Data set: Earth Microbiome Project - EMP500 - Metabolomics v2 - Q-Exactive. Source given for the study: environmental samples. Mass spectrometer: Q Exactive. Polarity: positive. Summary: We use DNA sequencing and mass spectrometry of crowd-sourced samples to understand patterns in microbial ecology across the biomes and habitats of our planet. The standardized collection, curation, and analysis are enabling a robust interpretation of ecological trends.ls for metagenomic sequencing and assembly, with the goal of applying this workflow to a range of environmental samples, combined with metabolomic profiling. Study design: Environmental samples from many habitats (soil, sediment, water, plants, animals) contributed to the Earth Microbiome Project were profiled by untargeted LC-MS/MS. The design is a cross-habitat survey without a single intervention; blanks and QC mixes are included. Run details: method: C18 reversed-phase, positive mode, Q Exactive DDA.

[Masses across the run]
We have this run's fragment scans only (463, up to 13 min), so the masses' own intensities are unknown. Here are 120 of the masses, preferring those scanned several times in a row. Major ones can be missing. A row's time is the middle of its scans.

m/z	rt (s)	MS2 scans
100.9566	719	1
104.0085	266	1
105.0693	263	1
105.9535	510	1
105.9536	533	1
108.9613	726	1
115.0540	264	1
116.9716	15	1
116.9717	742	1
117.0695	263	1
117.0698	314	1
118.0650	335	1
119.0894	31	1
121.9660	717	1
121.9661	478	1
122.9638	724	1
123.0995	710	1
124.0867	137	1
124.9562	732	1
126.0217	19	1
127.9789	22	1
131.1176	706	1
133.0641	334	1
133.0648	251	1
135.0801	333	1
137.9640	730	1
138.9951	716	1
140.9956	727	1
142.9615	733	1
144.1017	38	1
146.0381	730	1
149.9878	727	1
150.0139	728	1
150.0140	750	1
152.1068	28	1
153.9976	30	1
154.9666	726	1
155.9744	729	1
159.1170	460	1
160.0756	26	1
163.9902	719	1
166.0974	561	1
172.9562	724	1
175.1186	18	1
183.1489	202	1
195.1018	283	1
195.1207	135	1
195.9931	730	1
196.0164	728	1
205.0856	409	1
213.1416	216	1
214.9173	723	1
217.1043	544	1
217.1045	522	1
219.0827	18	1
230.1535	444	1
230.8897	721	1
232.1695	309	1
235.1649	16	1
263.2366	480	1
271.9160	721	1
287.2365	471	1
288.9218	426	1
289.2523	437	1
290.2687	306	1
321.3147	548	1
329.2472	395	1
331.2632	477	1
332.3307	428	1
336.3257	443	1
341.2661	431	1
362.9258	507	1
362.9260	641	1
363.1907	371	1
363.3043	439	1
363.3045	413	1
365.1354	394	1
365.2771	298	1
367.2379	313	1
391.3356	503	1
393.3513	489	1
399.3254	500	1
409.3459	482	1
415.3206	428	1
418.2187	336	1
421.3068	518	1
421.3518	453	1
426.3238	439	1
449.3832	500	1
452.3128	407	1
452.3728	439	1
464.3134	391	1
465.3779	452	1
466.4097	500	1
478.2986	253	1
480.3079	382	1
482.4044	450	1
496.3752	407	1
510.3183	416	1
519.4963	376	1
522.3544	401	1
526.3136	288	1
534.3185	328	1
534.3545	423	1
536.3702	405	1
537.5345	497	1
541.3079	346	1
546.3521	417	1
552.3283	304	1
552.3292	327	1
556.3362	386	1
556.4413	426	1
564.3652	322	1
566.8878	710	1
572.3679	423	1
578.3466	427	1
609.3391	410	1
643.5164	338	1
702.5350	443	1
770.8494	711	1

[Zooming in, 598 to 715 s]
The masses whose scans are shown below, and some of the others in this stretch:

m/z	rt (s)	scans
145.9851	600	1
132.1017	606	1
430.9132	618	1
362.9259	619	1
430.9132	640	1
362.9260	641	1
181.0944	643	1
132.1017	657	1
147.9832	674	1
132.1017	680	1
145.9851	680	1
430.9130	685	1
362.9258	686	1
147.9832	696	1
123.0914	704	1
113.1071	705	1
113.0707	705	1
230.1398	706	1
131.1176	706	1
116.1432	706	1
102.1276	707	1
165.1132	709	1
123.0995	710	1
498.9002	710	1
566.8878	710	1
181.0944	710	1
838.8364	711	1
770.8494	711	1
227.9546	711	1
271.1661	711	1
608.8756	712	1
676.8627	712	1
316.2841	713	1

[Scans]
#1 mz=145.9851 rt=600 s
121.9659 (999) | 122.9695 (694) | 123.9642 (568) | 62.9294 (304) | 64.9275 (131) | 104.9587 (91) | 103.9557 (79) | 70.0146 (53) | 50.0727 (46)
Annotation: Likely inorganic or metal-containing ion. Confidence 0.80.

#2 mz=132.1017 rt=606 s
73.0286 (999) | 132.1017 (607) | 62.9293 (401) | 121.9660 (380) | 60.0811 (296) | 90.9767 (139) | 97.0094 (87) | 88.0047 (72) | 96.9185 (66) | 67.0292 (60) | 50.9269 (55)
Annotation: Likely formula C6H14NO2 ([M]+, ion C6H14NO2+). Confidence 0.80. Likely class: Organonitrogen compounds.
Structure candidates, most likely first:
  2-formyloxyethyl(trimethyl)azanium, C[N+](C)(C)CCOC=O as [M]+ (0.26)
  Beta-alanine betaine, C[N+](C)(C)CCC(=O)[O-] as [M+H]+ (0.11)
  something else (0.63)
Annotated peaks:
  60.0811 = C3H10N+ (loss of C3H4O2)
  73.0286 = C3H5O2+ (loss of C3H9N)
  132.1017 = C6H14NO2+ (precursor)

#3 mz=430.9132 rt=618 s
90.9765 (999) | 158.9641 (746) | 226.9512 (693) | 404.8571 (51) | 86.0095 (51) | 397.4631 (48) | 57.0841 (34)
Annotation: Likely salt cluster ion. Confidence 0.84.

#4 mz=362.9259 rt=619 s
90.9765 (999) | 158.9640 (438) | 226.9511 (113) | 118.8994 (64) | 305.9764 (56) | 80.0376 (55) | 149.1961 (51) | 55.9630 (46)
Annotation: Likely salt cluster ion. Confidence 0.94.

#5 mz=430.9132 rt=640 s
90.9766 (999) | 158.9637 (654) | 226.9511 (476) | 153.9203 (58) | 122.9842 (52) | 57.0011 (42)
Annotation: Likely salt cluster ion. Confidence 0.84.

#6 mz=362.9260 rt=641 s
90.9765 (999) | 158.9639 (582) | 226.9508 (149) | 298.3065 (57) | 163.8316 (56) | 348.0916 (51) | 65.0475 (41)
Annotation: Likely salt cluster ion. Confidence 0.94.

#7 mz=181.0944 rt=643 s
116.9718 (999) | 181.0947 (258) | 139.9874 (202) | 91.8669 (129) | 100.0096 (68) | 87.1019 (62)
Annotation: Ion formula C7H14N2NaO2+; adduct and structure open. A better scan would help confirm this. Some main peaks are unassigned, so the spectrum may be mixed.

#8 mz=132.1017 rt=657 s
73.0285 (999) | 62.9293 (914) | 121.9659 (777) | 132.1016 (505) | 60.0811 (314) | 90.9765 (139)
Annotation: Likely formula C6H14NO2 ([M]+, ion C6H14NO2+). Some main peaks are unassigned, so the spectrum may be mixed.

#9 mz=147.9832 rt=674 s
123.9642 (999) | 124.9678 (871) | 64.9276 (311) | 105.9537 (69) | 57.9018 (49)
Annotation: Likely inorganic or metal-containing ion. Confidence 0.80.

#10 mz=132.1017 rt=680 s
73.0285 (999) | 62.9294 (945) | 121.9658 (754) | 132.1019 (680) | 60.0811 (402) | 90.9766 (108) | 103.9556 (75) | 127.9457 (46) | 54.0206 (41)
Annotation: Likely formula C6H14NO2 ([M]+, ion C6H14NO2+).

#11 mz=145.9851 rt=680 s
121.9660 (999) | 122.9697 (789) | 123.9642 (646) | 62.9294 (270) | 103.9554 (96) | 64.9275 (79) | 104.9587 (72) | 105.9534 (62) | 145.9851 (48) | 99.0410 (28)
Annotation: Likely inorganic or metal-containing ion. Confidence 0.80.

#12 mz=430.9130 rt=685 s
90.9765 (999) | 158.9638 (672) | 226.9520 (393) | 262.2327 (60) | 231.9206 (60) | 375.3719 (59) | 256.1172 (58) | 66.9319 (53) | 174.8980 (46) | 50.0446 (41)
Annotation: Likely salt cluster ion. Confidence 0.84.

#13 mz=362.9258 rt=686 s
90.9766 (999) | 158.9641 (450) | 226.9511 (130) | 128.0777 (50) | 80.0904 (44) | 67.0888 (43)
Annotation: Likely salt cluster ion. Confidence 0.94.

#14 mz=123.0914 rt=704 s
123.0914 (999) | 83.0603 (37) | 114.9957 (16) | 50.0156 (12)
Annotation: Likely formula C7H10N2 ([M+H]+, ion C7H11N2+). Confidence 0.93.
Structure candidates, most likely first:
  1-methyl-3-prop-2-enylimidazol-1-ium, C=CCn1cc[n+](C)c1 as [M]+ (0.08)
  2-methyl-1-prop-2-enylimidazole, C=CCn1ccnc1C as [M+H]+ (0.04)
  something else (0.88)
Annotated peaks:
  50.0156 = C4H2+•
  83.0603 = C4H7N2+ (loss of C3H4)
  123.0914 = C7H11N2+ (precursor)

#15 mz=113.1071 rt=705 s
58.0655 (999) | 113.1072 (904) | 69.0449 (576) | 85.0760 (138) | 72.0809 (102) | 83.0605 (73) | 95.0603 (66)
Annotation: Likely formula C6H12N2 ([M+H]+, ion C6H13N2+). Confidence 0.81. Likely class: Organonitrogen compounds.
Structure candidates for C6H13N2 [M]+, most likely first:
  cyanomethyl-ethyl-dimethylazanium, CC[N+](C)(C)CC#N (0.15)
  something else (0.85)
Annotated peaks:
  58.0655 = C3H8N+ (loss of C3H5N)
  69.0449 = C3H5N2+ (loss of C3H8)
  72.0809 = C4H10N+ (loss of C2H3N)
  83.0605 = C4H7N2+ (loss of C2H6)
  85.0760 = C4H9N2+ (loss of C2H4)
  113.1072 = C6H13N2+ (precursor)

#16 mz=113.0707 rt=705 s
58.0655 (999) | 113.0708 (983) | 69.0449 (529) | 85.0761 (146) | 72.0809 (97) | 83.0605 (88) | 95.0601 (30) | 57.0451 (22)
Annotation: Ion formula C5H9N2O+; adduct and structure open. Confidence 1.00.
Annotated peaks:
  58.0655 = C3H8N+ (loss of C2HNO)
  69.0449 = C3H5N2+ (loss of C2H4O)
  83.0605 = C4H7N2+ (loss of CH2O)
  85.0761 = C4H9N2+ (loss of CO)
  113.0708 = C5H9N2O+ (precursor)

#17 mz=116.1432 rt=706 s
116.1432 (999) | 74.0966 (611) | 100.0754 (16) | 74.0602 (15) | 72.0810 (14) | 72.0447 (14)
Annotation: Likely formula C7H17N ([M+H]+, ion C7H18N+). Confidence 0.96. Likely class: Organonitrogen compounds.
Annotated peaks:
  74.0966 = C4H12N+ (loss of C3H6)
  116.1432 = C7H18N+ (precursor)

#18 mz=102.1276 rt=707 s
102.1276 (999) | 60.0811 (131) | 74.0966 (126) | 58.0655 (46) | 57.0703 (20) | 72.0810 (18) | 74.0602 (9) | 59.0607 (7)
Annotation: Ion formula C6H16N+; adduct and structure open. Confidence 1.00. Likely class: Organonitrogen compounds.
Annotated peaks:
  57.0703 = C4H9+ (loss of C2H7N)
  58.0655 = C3H8N+ (loss of C3H8)
  60.0811 = C3H10N+ (loss of C3H6)
  72.0810 = C4H10N+ (loss of C2H6)
  74.0966 = C4H12N+ (loss of C2H4)
  102.1276 = C6H16N+ (precursor)

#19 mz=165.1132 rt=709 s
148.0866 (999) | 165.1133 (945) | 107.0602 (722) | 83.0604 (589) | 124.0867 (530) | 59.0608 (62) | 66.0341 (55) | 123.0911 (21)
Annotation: Ion formula C8H13N4+; adduct and structure open. Confidence 1.00.
Annotated peaks:
  59.0608 = C2H7N2+
  66.0341 = C4H4N+ (loss of C4H9N3)
  83.0604 = C4H7N2+ (loss of C4H6N2)
  107.0602 = C6H7N2+ (loss of C2H6N2)
  124.0867 = C6H10N3+ (loss of C2H3N)
  148.0866 = C8H10N3+ (loss of NH3)
  165.1133 = C8H13N4+ (precursor)

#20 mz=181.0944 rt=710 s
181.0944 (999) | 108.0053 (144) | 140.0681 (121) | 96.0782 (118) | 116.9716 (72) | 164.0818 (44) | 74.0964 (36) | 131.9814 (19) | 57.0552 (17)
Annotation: Likely formula C7H14N2O2 ([M+Na]+, ion C7H14N2NaO2+). Confidence 0.96.
Structure candidates for C7H14N2O2 [M+Na]+, most likely first:
  N-(diethylcarbamoyl)acetamide, CCN(CC)C(=O)NC(C)=O (0.14)
  something else (0.86)
Annotated peaks:
  74.0964 = C4H12N+
  96.0782 = C4H11NNa+ (loss of C3H3NO2)
  108.0053 = C3H3NNaO2+ (loss of C4H11N)
  140.0681 = C5H11NNaO2+ (loss of C2H3N)
  181.0944 = C7H14N2NaO2+ (precursor)

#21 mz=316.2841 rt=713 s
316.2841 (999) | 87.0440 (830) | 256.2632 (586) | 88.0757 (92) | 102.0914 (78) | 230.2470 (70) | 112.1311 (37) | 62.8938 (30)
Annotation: Likely formula C18H37NO3 ([M+H]+, ion C18H38NO3+). Confidence 0.81.
Structure candidates for C18H37NO3 [M+H]+, most likely first:
  2-[dodecyl(2-hydroxyethyl)amino]ethyl acetate, CCCCCCCCCCCCN(CCO)CCOC(C)=O (0.57)
  something else (0.43)
Annotated peaks:
  87.0440 = C4H7O2+
  88.0757 = C4H10NO+
  102.0914 = C5H12NO+
  230.2470 = C14H32NO+ (loss of C4H6O2)
  256.2632 = C16H34NO+ (loss of C2H4O2)
  316.2841 = C18H38NO3+ (precursor)

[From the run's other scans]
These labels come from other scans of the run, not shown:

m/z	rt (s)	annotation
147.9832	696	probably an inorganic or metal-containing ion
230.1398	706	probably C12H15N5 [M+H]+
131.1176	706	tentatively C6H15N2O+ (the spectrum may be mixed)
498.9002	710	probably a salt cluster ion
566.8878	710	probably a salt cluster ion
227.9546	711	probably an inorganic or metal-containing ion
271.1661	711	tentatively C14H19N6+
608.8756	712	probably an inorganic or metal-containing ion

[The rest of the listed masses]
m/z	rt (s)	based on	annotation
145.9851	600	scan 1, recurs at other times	probably an inorganic or metal-containing ion (perhaps background, or a peak's tail)
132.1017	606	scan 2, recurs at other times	probably C6H14NO2 [M]+ (perhaps background, or a peak's tail)
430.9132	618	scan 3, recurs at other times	probably a salt cluster ion (perhaps background, or a peak's tail)
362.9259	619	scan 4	probably a salt cluster ion
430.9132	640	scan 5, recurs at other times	probably a salt cluster ion (perhaps background, or a peak's tail)
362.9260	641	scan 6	probably a salt cluster ion
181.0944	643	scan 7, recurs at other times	probably C7H14N2NaO2+ (the spectrum may be mixed) (perhaps background, or a peak's tail)
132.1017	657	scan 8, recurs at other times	probably C6H14NO2 [M]+ (the spectrum may be mixed) (perhaps background, or a peak's tail)
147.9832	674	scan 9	probably an inorganic or metal-containing ion
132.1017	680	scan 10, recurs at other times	probably C6H14NO2 [M]+ (perhaps background, or a peak's tail)
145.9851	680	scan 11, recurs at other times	probably an inorganic or metal-containing ion (perhaps background, or a peak's tail)
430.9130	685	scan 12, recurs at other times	probably a salt cluster ion (perhaps background, or a peak's tail)
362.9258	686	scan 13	probably a salt cluster ion
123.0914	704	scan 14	probably C7H10N2 [M+H]+
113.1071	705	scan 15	probably C6H12N2 [M+H]+
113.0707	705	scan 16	C5H9N2O+
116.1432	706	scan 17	probably C7H17N [M+H]+
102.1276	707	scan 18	C6H16N+
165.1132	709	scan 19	C8H13N4+
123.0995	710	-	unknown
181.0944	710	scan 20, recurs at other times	probably C7H14N2O2 [M+Na]+ (perhaps background, or a peak's tail)
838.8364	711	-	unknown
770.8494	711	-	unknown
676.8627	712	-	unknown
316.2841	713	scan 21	probably C18H37NO3 [M+H]+